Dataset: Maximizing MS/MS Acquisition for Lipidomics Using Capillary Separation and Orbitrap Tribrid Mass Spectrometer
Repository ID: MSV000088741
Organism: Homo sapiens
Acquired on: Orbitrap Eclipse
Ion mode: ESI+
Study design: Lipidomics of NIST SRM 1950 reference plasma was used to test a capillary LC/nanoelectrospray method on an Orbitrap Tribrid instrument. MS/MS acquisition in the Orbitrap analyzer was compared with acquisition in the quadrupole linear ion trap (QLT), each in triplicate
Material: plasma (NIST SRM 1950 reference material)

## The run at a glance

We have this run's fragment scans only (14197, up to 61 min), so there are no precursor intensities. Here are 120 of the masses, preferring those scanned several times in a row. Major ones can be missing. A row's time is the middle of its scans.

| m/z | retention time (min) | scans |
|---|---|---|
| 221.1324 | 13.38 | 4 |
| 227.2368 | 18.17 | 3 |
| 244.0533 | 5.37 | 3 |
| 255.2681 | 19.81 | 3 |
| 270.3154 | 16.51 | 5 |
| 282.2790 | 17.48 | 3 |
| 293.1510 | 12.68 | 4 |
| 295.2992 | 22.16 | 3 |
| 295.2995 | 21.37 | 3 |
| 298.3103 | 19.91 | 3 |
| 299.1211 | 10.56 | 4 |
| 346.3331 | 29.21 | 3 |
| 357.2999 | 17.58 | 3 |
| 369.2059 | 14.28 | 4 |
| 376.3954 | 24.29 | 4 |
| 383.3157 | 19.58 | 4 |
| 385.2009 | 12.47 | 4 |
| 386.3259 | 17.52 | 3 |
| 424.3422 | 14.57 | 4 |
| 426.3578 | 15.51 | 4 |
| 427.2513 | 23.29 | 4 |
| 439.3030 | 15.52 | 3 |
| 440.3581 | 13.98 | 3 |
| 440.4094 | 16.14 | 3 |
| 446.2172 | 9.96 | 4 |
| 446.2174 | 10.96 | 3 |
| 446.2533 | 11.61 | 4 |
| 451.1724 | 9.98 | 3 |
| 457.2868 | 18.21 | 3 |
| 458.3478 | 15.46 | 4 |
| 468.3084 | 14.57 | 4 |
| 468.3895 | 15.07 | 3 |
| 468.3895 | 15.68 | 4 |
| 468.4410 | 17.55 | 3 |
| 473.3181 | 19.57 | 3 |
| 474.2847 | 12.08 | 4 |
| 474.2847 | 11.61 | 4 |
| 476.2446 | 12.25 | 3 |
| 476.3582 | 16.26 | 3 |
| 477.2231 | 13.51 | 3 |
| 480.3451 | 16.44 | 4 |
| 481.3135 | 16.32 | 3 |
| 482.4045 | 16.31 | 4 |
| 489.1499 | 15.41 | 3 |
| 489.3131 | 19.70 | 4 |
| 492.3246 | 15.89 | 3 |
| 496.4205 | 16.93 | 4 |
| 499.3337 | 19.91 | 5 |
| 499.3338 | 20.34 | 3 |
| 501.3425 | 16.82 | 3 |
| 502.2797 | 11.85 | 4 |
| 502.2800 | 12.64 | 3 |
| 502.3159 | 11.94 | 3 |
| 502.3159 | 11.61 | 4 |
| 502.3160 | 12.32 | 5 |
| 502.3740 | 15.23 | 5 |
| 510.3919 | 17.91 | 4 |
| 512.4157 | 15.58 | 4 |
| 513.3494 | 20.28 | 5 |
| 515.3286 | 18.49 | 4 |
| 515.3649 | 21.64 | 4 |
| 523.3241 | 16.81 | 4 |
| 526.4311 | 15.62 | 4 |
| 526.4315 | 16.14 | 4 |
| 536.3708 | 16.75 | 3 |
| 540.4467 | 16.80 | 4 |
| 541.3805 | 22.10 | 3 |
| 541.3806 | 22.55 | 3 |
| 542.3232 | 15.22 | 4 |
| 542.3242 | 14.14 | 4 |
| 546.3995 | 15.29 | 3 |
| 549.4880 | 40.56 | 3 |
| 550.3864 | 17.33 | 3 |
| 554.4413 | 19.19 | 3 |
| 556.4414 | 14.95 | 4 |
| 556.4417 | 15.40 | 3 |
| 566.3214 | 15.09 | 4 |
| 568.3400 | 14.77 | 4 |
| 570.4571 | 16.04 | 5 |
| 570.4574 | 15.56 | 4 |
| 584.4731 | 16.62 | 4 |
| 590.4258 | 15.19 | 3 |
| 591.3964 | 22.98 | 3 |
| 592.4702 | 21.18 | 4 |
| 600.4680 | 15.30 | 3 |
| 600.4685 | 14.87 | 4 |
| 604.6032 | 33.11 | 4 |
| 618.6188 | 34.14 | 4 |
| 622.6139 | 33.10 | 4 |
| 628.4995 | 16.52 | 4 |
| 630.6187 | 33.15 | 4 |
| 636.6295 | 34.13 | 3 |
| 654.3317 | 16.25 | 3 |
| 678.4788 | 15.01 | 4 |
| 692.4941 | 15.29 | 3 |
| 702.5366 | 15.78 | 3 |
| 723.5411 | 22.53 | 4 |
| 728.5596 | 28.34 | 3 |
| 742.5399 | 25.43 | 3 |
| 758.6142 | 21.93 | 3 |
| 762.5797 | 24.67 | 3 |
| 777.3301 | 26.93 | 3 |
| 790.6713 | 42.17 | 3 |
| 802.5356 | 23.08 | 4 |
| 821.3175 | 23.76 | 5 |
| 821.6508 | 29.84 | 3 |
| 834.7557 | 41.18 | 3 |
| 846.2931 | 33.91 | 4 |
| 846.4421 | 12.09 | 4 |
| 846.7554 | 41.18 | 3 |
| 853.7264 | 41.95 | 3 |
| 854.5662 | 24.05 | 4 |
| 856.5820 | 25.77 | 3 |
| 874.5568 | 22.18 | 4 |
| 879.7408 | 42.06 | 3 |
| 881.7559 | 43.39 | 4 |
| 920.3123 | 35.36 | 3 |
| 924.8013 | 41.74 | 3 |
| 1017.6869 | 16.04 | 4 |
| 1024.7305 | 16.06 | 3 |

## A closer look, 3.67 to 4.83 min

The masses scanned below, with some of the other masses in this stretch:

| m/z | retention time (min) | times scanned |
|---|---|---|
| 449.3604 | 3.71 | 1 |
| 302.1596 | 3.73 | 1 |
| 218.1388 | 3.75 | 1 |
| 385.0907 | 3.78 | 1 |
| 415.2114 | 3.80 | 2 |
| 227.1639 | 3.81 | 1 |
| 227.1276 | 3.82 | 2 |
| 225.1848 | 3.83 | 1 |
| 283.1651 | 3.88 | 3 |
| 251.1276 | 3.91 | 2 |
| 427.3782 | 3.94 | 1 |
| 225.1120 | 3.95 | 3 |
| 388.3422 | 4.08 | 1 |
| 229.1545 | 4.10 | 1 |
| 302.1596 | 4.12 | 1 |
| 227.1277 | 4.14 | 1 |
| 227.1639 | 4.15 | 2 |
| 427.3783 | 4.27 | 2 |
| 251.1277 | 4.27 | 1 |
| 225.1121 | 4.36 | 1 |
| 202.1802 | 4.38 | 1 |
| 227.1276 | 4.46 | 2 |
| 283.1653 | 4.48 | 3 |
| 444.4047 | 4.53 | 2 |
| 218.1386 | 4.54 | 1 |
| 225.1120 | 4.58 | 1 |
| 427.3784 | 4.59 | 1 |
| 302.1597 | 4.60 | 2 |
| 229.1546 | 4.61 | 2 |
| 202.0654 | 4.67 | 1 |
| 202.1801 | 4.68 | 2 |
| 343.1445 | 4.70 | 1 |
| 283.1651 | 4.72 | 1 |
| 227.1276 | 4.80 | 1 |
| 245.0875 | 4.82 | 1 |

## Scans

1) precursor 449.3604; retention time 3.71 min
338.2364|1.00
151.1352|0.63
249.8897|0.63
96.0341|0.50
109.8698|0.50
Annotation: Composition C26H50NaO4+; not identified further. This ion alone may not settle the call. Some main peaks are unassigned, so the spectrum may be mixed.

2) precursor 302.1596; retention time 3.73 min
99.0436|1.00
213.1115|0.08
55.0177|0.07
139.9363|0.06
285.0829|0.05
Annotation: C14H24NO6+; most likely C14H20O6 as [M+NH4]+. No structure assigned.
Peak formulas, by exact mass:
- 55.0177 = C3H3O+
- 99.0436 = C5H7O2+
- 213.1115 = C11H17O4+ (loss of C3H7NO2)

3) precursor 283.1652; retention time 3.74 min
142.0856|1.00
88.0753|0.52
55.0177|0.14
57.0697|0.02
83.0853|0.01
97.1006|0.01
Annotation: Tentative composition C14H23N2O4+.
Peak formulas, by exact mass:
- 55.0177 = C3H3O+
- 88.0753 = C4H10NO+
- 142.0856 = C7H12NO2+

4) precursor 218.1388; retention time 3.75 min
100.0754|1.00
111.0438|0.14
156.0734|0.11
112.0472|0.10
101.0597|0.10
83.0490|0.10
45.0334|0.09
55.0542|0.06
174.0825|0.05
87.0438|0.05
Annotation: Composition C10H20NO4+; not identified further.
Peak formulas, by exact mass:
- 45.0334 = C2H5O+
- 55.0542 = C4H7+
- 83.0490 = C5H7O+
- 87.0438 = C4H7O2+
- 100.0754 = C5H10NO+
- 101.0597 = C5H9O2+
- 111.0438 = C6H7O2+

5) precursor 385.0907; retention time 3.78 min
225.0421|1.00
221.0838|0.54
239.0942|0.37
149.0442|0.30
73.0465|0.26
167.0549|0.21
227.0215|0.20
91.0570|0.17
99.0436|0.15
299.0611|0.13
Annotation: Reads as siloxane background ion.

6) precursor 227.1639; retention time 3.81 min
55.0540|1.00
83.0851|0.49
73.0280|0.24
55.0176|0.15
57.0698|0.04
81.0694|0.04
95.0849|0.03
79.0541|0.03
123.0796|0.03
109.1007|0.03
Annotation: C13H23O3+; most likely C13H22O3 as [M+H]+. No structure assigned.
Peak formulas, by exact mass:
- 55.0176 = C3H3O+
- 55.0540 = C4H7+
- 57.0698 = C4H9+
- 73.0280 = C3H5O2+
- 83.0851 = C6H11+

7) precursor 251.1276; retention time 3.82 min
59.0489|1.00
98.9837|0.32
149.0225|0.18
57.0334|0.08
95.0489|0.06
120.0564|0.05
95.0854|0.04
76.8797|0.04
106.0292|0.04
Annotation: C14H19O4+; most likely C14H18O4 as [M+H]+. No structure assigned.
Candidates for C14H18O4 [M+H]+, with the chance of each:
- Dipropyl phthalate, CCCOC(=O)c1ccccc1C(=O)OCCC 28%
- CC1COC(c2ccc(C3OCC(C)O3)cc2)O1 6%
- ethyl 2-(4-acetylphenoxy)-2-methylpropanoate, CCOC(=O)C(C)(C)Oc1ccc(C(C)=O)cc1 3%
- CC(C)(O)C(=O)c1ccc(C(=O)C(C)(C)O)cc1 3%
- other 60%
Peak formulas, by exact mass:
- 57.0334 = C3H5O+
- 59.0489 = C3H7O+
- 95.0489 = C6H7O+
- 95.0854 = C7H11+
- 149.0225 = C8H5O3+

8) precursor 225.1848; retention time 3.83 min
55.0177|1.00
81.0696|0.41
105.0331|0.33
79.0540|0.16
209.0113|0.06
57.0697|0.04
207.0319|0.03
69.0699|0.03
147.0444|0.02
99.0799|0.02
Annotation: C14H25O2+; most likely C14H24O2 as [M+H]+. No structure assigned.
Candidates for C14H24O2 [M+H]+, with the chance of each:
- CC(C)C(=O)OC1CC2CCC1(C)C2(C)C 14%
- Neryl butyrate, CCCC(=O)OCC=C(C)CCC=C(C)C 8%
- geranyl isobutyrate, CC(C)=CCCC(C)=CCOC(=O)C(C)C 7%
- Bornyl butyrate, CCCC(=O)OC1CC2CCC1(C)C2(C)C 5%
- other 66%
Peak formulas, by exact mass:
- 55.0177 = C3H3O+
- 57.0697 = C4H9+
- 79.0540 = C6H7+
- 81.0696 = C6H9+

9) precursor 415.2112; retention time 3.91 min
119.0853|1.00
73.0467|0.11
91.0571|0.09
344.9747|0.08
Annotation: Composition C24H31O6+; not identified further.
Peak formulas, by exact mass:
- 119.0853 = C9H11+

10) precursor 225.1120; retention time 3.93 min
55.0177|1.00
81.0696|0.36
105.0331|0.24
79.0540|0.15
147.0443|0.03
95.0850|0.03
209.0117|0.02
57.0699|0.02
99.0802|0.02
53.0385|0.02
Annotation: C12H17O4+; most likely C12H16O4 as [M+H]+. No structure assigned.
Candidates for C12H16O4 [M+H]+, with the chance of each:
- (2-prop-2-enoyloxycyclohexyl) prop-2-enoate, C=CC(=O)OC1CCCCC1OC(=O)C=C 8%
- (4-prop-2-enoyloxycyclohexyl) prop-2-enoate, C=CC(=O)OC1CCC(OC(=O)C=C)CC1 8%
- (3-prop-2-enoyloxycyclohexyl) prop-2-enoate, C=CC(=O)OC1CCCC(OC(=O)C=C)C1 3%
- other 81%
Peak formulas, by exact mass:
- 55.0177 = C3H3O+
- 79.0540 = C6H7+
- 81.0696 = C6H9+
- 105.0331 = C7H5O+

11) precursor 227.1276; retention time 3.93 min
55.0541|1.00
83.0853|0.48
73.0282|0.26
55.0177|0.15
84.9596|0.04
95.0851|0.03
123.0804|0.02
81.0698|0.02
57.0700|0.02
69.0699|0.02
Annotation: C12H19O4+; most likely C12H18O4 as [M+H]+. No structure assigned.
Candidates for C12H18O4 [M+H]+, with the chance of each:
- 1,6-Bis(acryloyloxy)hexane, C=CC(=O)OCCCCCCOC(=O)C=C 49%
- (3-methyl-5-prop-2-enoyloxypentyl) prop-2-enoate, C=CC(=O)OCCC(C)CCOC(=O)C=C 7%
- 2-prop-2-enoyloxyhexyl prop-2-enoate, C=CC(=O)OCC(CCCC)OC(=O)C=C 4%
- 5-prop-2-enoyloxyhexyl prop-2-enoate, C=CC(=O)OCCCCC(C)OC(=O)C=C 4%
- other 36%
Peak formulas, by exact mass:
- 55.0177 = C3H3O+
- 55.0541 = C4H7+
- 73.0282 = C3H5O2+
- 83.0853 = C6H11+

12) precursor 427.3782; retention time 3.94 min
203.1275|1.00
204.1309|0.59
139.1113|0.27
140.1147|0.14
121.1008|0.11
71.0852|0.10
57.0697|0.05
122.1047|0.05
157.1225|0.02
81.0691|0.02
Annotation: C26H51O4+; most likely C26H50O4 as [M+H]+. No structure assigned. Likely class: Fatty Acyls.
Peak formulas, by exact mass:
- 57.0697 = C4H9+
- 71.0852 = C5H11+
- 121.1008 = C9H13+
- 139.1113 = C9H15O+
- 203.1275 = C10H19O4+

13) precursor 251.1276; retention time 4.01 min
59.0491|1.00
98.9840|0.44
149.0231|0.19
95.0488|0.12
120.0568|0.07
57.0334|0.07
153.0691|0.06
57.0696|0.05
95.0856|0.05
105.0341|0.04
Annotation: C14H19O4+; most likely C14H18O4 as [M+H]+. No structure assigned.
Candidates for C14H18O4 [M+H]+, with the chance of each:
- Dipropyl phthalate, CCCOC(=O)c1ccccc1C(=O)OCCC 28%
- CC1COC(c2ccc(C3OCC(C)O3)cc2)O1 6%
- ethyl 2-(4-acetylphenoxy)-2-methylpropanoate, CCOC(=O)C(C)(C)Oc1ccc(C(C)=O)cc1 3%
- CC(C)(O)C(=O)c1ccc(C(=O)C(C)(C)O)cc1 3%
- other 60%
Peak formulas, by exact mass:
- 57.0334 = C3H5O+
- 57.0696 = C4H9+
- 59.0491 = C3H7O+
- 95.0488 = C6H7O+
- 95.0856 = C7H11+
- 149.0231 = C8H5O3+
- 153.0691 = C12H9+

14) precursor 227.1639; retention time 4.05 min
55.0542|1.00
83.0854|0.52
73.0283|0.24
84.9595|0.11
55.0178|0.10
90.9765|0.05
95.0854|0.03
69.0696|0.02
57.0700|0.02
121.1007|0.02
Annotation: Composition C13H23O3+; not identified further.
Peak formulas, by exact mass:
- 55.0178 = C3H3O+
- 55.0542 = C4H7+
- 73.0283 = C3H5O2+
- 83.0854 = C6H11+

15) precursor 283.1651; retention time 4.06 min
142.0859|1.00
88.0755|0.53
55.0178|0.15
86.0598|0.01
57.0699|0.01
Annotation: Tentative composition C14H23N2O4+.
Peak formulas, by exact mass:
- 55.0178 = C3H3O+
- 88.0755 = C4H10NO+
- 142.0859 = C7H12NO2+

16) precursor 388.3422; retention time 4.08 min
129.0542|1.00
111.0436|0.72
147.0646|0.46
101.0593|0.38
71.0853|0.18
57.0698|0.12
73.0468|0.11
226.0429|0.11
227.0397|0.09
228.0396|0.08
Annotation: [M+NH4]+ of C22H42O4: Di(2-ethylhexyl) adipate, CCCCC(CC)COC(=O)CCCCC(=O)OCC(CC)CCCC, or an isomer much like it. Likely class: Fatty Acyls.
Candidates for C22H42O4 [M+NH4]+, with the chance of each:
- Di(2-ethylhexyl) adipate, CCCCC(CC)COC(=O)CCCCC(=O)OCC(CC)CCCC 46%
- other 54%
Peak formulas, by exact mass:
- 57.0698 = C4H9+
- 71.0853 = C5H11+
- 101.0593 = C5H9O2+
- 111.0436 = C6H7O2+
- 129.0542 = C6H9O3+
- 147.0646 = C6H11O4+

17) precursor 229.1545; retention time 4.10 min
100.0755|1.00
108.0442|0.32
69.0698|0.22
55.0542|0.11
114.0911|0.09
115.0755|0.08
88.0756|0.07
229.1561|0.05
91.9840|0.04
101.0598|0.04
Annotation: Tentative composition C11H21N2O3+.
Peak formulas, by exact mass:
- 55.0542 = C4H7+
- 69.0698 = C5H9+
- 88.0756 = C4H10NO+
- 100.0755 = C5H10NO+
- 101.0598 = C5H9O2+
- 108.0442 = C6H6NO+
- 114.0911 = C6H12NO+
- 115.0755 = C6H11O2+
- 229.1561 = precursor

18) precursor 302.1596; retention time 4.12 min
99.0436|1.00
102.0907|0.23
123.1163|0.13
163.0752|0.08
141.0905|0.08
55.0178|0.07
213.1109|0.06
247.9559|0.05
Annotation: Composition C14H24NO6+; not identified further.
Peak formulas, by exact mass:
- 55.0178 = C3H3O+
- 99.0436 = C5H7O2+
- 123.1163 = C9H15+
- 141.0905 = C8H13O2+
- 163.0752 = C10H11O2+
- 213.1109 = C11H17O4+ (loss of C3H7NO2)

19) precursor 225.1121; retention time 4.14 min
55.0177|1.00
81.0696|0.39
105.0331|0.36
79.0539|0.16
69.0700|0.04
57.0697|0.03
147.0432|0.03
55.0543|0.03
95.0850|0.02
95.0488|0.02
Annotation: Composition C12H17O4+; not identified further.
Peak formulas, by exact mass:
- 55.0177 = C3H3O+
- 79.0539 = C6H7+
- 81.0696 = C6H9+
- 105.0331 = C7H5O+

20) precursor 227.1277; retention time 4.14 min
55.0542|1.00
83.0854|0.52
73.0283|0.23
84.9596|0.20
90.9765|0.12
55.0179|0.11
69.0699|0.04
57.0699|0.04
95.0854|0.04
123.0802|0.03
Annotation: C12H19O4+; most likely C12H18O4 as [M+H]+. No structure assigned.
Candidates for C12H18O4 [M+H]+, with the chance of each:
- 1,6-Bis(acryloyloxy)hexane, C=CC(=O)OCCCCCCOC(=O)C=C 48%
- (3-methyl-5-prop-2-enoyloxypentyl) prop-2-enoate, C=CC(=O)OCCC(C)CCOC(=O)C=C 7%
- 2-prop-2-enoyloxyhexyl prop-2-enoate, C=CC(=O)OCC(CCCC)OC(=O)C=C 4%
- 5-prop-2-enoyloxyhexyl prop-2-enoate, C=CC(=O)OCCCCC(C)OC(=O)C=C 4%
- other 37%
Peak formulas, by exact mass:
- 55.0179 = C3H3O+
- 55.0542 = C4H7+
- 69.0699 = C5H9+
- 73.0283 = C3H5O2+
- 83.0854 = C6H11+

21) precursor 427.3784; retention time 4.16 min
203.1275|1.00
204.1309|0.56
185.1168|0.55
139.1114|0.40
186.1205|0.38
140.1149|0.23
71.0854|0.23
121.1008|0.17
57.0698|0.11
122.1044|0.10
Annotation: C26H51O4+; most likely C26H50O4 as [M+H]+. No structure assigned. Likely class: Fatty Acyls.
Candidates for C26H50O4 [M+H]+, with the chance of each:
- bis (2ethylhexyl) sebacate, CCCCC(CC)COC(=O)CCCCCCCCC(=O)OCC(CC)CCCC 10%
- Dioctyl sebacate, CCCCCCCCOC(=O)CCCCCCCCC(=O)OCCCCCCCC 10%
- bis(6-methylheptyl) decanedioate, CC(C)CCCCCOC(=O)CCCCCCCCC(=O)OCCCCCC(C)C 3%
- other 77%
Peak formulas, by exact mass:
- 57.0698 = C4H9+
- 71.0854 = C5H11+
- 121.1008 = C9H13+
- 139.1114 = C9H15O+
- 185.1168 = C10H17O3+
- 203.1275 = C10H19O4+

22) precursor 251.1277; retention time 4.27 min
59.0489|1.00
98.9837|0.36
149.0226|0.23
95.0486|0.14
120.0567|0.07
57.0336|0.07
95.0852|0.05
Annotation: C14H19O4+; most likely C14H18O4 as [M+H]+. No structure assigned.
Candidates for C14H18O4 [M+H]+, with the chance of each:
- Dipropyl phthalate, CCCOC(=O)c1ccccc1C(=O)OCCC 28%
- CC1COC(c2ccc(C3OCC(C)O3)cc2)O1 6%
- ethyl 2-(4-acetylphenoxy)-2-methylpropanoate, CCOC(=O)C(C)(C)Oc1ccc(C(C)=O)cc1 3%
- CC(C)(O)C(=O)c1ccc(C(=O)C(C)(C)O)cc1 3%
- other 60%
Peak formulas, by exact mass:
- 57.0336 = C3H5O+
- 59.0489 = C3H7O+
- 95.0486 = C6H7O+
- 95.0852 = C7H11+
- 149.0226 = C8H5O3+

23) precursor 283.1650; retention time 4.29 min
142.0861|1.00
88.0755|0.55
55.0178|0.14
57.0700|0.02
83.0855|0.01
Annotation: Tentative composition C14H23N2O4+.
Peak formulas, by exact mass:
- 55.0178 = C3H3O+
- 88.0755 = C4H10NO+
- 142.0861 = C7H12NO2+

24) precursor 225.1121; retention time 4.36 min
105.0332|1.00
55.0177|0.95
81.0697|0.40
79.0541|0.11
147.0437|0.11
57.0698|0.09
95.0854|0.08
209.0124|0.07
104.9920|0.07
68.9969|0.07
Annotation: Composition C12H17O4+; not identified further.
Peak formulas, by exact mass:
- 55.0177 = C3H3O+
- 57.0698 = C4H9+
- 68.9969 = C3HO2+
- 79.0541 = C6H7+
- 81.0697 = C6H9+
- 95.0854 = C7H11+
- 105.0332 = C7H5O+
- 147.0437 = C9H7O2+

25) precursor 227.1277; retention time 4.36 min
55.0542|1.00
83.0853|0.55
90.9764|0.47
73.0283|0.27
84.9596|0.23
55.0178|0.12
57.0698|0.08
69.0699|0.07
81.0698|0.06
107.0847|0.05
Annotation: C12H19O4+; most likely C12H18O4 as [M+H]+. No structure assigned.
Peak formulas, by exact mass:
- 55.0178 = C3H3O+
- 55.0542 = C4H7+
- 57.0698 = C4H9+
- 69.0699 = C5H9+
- 73.0283 = C3H5O2+
- 81.0698 = C6H9+
- 83.0853 = C6H11+
- 107.0847 = C8H11+

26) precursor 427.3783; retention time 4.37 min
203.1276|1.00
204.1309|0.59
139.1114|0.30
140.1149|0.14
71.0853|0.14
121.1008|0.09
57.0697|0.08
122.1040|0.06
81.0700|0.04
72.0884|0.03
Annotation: C26H51O4+; most likely C26H50O4 as [M+H]+. No structure assigned. Likely class: Fatty Acyls.
Peak formulas, by exact mass:
- 57.0697 = C4H9+
- 71.0853 = C5H11+
- 121.1008 = C9H13+
- 139.1114 = C9H15O+
- 203.1276 = C10H19O4+

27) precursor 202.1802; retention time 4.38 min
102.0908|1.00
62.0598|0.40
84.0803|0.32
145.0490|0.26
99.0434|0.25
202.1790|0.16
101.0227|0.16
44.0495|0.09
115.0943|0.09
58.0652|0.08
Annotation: Level 3: C11H23NO2 | [M+H]+ | 4-Hydroxy-1-(2-hydroxyethyl)-2,2,6,6-tetramethylpiperidine or isomer | C1(C)(C)CC(O)CC(C)(C)N1CCO.
Peak formulas, by exact mass:
- 44.0495 = C2H6N+
- 58.0652 = C3H8N+
- 62.0598 = C2H8NO+
- 84.0803 = C5H10N+
- 102.0908 = C5H12NO+
- 202.1790 = precursor

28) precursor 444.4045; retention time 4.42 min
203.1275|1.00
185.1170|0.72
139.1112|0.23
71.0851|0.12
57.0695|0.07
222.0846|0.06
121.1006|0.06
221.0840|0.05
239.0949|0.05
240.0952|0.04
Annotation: Composition C26H54NO4+; not identified further. Likely class: Fatty Acyls.
Peak formulas, by exact mass:
- 57.0695 = C4H9+
- 71.0851 = C5H11+
- 121.1006 = C9H13+
- 139.1112 = C9H15O+
- 185.1170 = C10H17O3+
- 203.1275 = C10H19O4+

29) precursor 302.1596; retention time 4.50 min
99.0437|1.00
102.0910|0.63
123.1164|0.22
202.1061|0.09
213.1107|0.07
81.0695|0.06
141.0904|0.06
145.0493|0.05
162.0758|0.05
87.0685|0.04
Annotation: Composition C14H24NO6+; not identified further. Likely class: Carboxylic acids and derivatives.
Peak formulas, by exact mass:
- 81.0695 = C6H9+
- 99.0437 = C5H7O2+
- 102.0910 = C5H12NO+
- 123.1164 = C9H15+
- 141.0904 = C8H13O2+
- 145.0493 = C6H9O4+
- 162.0758 = C6H12NO4+
- 202.1061 = C9H16NO4+
- 213.1107 = C11H17O4+ (loss of C3H7NO2)

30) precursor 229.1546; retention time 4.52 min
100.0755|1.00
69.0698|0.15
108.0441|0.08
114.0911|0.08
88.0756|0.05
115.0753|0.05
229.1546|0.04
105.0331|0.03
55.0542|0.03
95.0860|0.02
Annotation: Tentative composition C11H21N2O3+.
Peak formulas, by exact mass:
- 69.0698 = C5H9+
- 88.0756 = C4H10NO+
- 100.0755 = C5H10NO+
- 108.0441 = C6H6NO+
- 114.0911 = C6H12NO+
- 115.0753 = C6H11O2+
- 229.1546 = precursor

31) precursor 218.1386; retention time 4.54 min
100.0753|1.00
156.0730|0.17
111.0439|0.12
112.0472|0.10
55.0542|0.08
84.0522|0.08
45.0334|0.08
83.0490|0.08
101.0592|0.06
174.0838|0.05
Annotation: Composition C10H20NO4+; not identified further.
Peak formulas, by exact mass:
- 45.0334 = C2H5O+
- 55.0542 = C4H7+
- 83.0490 = C5H7O+
- 100.0753 = C5H10NO+
- 101.0592 = C5H9O2+
- 111.0439 = C6H7O2+

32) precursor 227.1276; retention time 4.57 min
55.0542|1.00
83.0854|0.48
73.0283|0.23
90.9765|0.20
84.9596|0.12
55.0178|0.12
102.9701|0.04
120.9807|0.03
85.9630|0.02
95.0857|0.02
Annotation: C12H19O4+; most likely C12H18O4 as [M+H]+. No structure assigned.
Candidates for C12H18O4 [M+H]+, with the chance of each:
- 1,6-Bis(acryloyloxy)hexane, C=CC(=O)OCCCCCCOC(=O)C=C 48%
- (3-methyl-5-prop-2-enoyloxypentyl) prop-2-enoate, C=CC(=O)OCCC(C)CCOC(=O)C=C 7%
- 2-prop-2-enoyloxyhexyl prop-2-enoate, C=CC(=O)OCC(CCCC)OC(=O)C=C 4%
- 5-prop-2-enoyloxyhexyl prop-2-enoate, C=CC(=O)OCCCCC(C)OC(=O)C=C 4%
- other 37%
Peak formulas, by exact mass:
- 55.0178 = C3H3O+
- 55.0542 = C4H7+
- 73.0283 = C3H5O2+
- 83.0854 = C6H11+

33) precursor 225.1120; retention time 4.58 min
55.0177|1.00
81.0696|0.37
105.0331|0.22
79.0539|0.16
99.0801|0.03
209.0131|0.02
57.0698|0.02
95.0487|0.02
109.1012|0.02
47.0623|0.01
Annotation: Composition C12H17O4+; not identified further.
Peak formulas, by exact mass:
- 55.0177 = C3H3O+
- 79.0539 = C6H7+
- 81.0696 = C6H9+
- 105.0331 = C7H5O+

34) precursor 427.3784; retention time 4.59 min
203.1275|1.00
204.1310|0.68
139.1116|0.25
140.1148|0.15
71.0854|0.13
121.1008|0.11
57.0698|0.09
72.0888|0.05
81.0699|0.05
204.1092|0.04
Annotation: C26H51O4+; most likely C26H50O4 as [M+H]+. No structure assigned. Likely class: Fatty Acyls.
Peak formulas, by exact mass:
- 57.0698 = C4H9+
- 71.0854 = C5H11+
- 81.0699 = C6H9+
- 121.1008 = C9H13+
- 139.1116 = C9H15O+
- 203.1275 = C10H19O4+

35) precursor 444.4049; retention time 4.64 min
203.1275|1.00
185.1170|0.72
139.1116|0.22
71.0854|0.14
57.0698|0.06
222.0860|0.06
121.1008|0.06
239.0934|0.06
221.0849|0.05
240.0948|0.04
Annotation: Composition C26H54NO4+; not identified further. Likely class: Fatty Acyls.
Peak formulas, by exact mass:
- 57.0698 = C4H9+
- 71.0854 = C5H11+
- 121.1008 = C9H13+
- 139.1116 = C9H15O+
- 185.1170 = C10H17O3+
- 203.1275 = C10H19O4+

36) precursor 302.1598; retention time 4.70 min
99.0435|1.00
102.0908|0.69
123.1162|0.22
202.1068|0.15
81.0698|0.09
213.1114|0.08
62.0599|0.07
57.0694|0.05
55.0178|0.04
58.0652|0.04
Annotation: Composition C14H24NO6+; not identified further. Likely class: Carboxylic acids and derivatives.
Peak formulas, by exact mass:
- 55.0178 = C3H3O+
- 57.0694 = C4H9+
- 58.0652 = C3H8N+
- 62.0599 = C2H8NO+
- 81.0698 = C6H9+
- 99.0435 = C5H7O2+
- 102.0908 = C5H12NO+
- 123.1162 = C9H15+
- 202.1068 = C9H16NO4+
- 213.1114 = C11H17O4+ (loss of C3H7NO2)

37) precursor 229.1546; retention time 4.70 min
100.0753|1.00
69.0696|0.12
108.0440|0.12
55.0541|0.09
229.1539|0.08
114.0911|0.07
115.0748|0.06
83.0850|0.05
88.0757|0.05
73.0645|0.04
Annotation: Tentative composition C11H21N2O3+.
Peak formulas, by exact mass:
- 55.0541 = C4H7+
- 69.0696 = C5H9+
- 83.0850 = C6H11+
- 88.0757 = C4H10NO+
- 100.0753 = C5H10NO+
- 108.0440 = C6H6NO+
- 114.0911 = C6H12NO+
- 115.0748 = C6H11O2+
- 229.1539 = precursor

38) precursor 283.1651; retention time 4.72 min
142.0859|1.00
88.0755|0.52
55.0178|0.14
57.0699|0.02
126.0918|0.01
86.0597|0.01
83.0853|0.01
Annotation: Tentative composition C14H23N2O4+.
Peak formulas, by exact mass:
- 55.0178 = C3H3O+
- 88.0755 = C4H10NO+
- 142.0859 = C7H12NO2+

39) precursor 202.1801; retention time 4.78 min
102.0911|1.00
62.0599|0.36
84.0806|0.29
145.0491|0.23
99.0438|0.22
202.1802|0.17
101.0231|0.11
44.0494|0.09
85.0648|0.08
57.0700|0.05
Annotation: [M+H]+ of C11H23NO2. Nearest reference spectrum 4-Hydroxy-1-(2-hydroxyethyl)-2,2,6,6-tetramethylpiperidine, CC1(C)CC(O)CC(C)(C)N1CCO; the fit is partial, so an isomer is as likely.
Peak formulas, by exact mass:
- 44.0494 = C2H6N+
- 57.0700 = C4H9+
- 62.0599 = C2H8NO+
- 84.0806 = C5H10N+
- 85.0648 = C5H9O+
- 102.0911 = C5H12NO+
- 202.1802 = precursor

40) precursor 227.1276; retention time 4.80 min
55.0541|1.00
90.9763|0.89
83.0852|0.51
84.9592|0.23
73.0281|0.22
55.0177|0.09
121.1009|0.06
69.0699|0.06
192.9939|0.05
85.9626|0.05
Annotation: C12H19O4+; most likely C12H18O4 as [M+H]+. No structure assigned.
Peak formulas, by exact mass:
- 55.0177 = C3H3O+
- 55.0541 = C4H7+
- 69.0699 = C5H9+
- 73.0281 = C3H5O2+
- 83.0852 = C6H11+
- 121.1009 = C9H13+

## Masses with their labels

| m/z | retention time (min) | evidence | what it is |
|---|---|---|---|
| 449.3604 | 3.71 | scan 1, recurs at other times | probably C26H50NaO4+ (the spectrum may be mixed) (perhaps background, or a peak's tail) |
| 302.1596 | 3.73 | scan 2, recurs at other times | probably C14H20O6 [M+NH4]+ (perhaps background, or a peak's tail) |
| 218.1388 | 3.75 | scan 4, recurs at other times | C10H20NO4+ (perhaps background, or a peak's tail) |
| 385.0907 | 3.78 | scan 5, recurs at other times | probably a siloxane background ion (perhaps background, or a peak's tail) |
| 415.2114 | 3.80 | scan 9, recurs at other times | C24H31O6+ (perhaps background, or a peak's tail) |
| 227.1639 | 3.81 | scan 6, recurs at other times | probably C13H22O3 [M+H]+ (perhaps background, or a peak's tail) |
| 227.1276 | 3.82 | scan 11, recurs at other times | probably C12H18O4 [M+H]+ (perhaps background, or a peak's tail) |
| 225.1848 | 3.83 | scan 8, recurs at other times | probably C14H24O2 [M+H]+ (perhaps background, or a peak's tail) |
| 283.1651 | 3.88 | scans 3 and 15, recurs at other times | tentatively C14H23N2O4+ (perhaps background, or a peak's tail) |
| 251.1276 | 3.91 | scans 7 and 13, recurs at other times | probably C14H18O4 [M+H]+ (perhaps background, or a peak's tail) |
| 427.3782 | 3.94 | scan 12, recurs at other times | probably C26H50O4 [M+H]+ (perhaps background, or a peak's tail) |
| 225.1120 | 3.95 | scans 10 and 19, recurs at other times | probably C12H16O4 [M+H]+ (perhaps background, or a peak's tail) |
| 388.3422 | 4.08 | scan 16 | Di(2-ethylhexyl) adipate or an isomer, C22H42O4 [M+NH4]+, usually a lab contaminant |
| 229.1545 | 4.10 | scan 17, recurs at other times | tentatively C11H21N2O3+ (perhaps background, or a peak's tail) |
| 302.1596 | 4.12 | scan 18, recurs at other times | C14H24NO6+ (perhaps background, or a peak's tail) |
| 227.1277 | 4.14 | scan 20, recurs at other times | probably C12H18O4 [M+H]+ (perhaps background, or a peak's tail) |
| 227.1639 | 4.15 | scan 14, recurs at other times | C13H23O3+ (perhaps background, or a peak's tail) |
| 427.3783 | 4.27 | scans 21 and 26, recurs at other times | probably C26H50O4 [M+H]+ (perhaps background, or a peak's tail) |
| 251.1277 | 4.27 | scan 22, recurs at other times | probably C14H18O4 [M+H]+ (perhaps background, or a peak's tail) |
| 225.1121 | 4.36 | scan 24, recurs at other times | C12H17O4+ (perhaps background, or a peak's tail) |
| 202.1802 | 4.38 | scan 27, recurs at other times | tentatively 4-Hydroxy-1-(2-hydroxyethyl)-2,2,6,6-tetramethylpiperidine or an isomer, C11H23NO2 [M+H]+, usually a lab contaminant (perhaps background, or a peak's tail) |
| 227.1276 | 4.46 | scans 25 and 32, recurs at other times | probably C12H18O4 [M+H]+ (perhaps background, or a peak's tail) |
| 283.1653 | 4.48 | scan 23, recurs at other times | tentatively C14H23N2O4+ (perhaps background, or a peak's tail) |
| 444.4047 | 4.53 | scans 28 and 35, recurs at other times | C26H54NO4+ (perhaps background, or a peak's tail) |
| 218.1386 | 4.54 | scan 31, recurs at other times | C10H20NO4+ (perhaps background, or a peak's tail) |
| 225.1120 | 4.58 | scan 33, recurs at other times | C12H17O4+ (perhaps background, or a peak's tail) |
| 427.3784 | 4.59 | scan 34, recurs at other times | probably C26H50O4 [M+H]+ (perhaps background, or a peak's tail) |
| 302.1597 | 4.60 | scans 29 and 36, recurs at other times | C14H24NO6+ (perhaps background, or a peak's tail) |
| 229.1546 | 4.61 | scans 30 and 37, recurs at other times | tentatively C11H21N2O3+ (perhaps background, or a peak's tail) |
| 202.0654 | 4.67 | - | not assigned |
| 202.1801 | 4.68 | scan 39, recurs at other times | tentatively 4-Hydroxy-1-(2-hydroxyethyl)-2,2,6,6-tetramethylpiperidine or an isomer, C11H23NO2 [M+H]+, usually a lab contaminant (perhaps background, or a peak's tail) |
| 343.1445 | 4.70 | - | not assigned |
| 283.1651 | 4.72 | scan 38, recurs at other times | tentatively C14H23N2O4+ (perhaps background, or a peak's tail) |
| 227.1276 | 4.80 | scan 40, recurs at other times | probably C12H18O4 [M+H]+ (perhaps background, or a peak's tail) |
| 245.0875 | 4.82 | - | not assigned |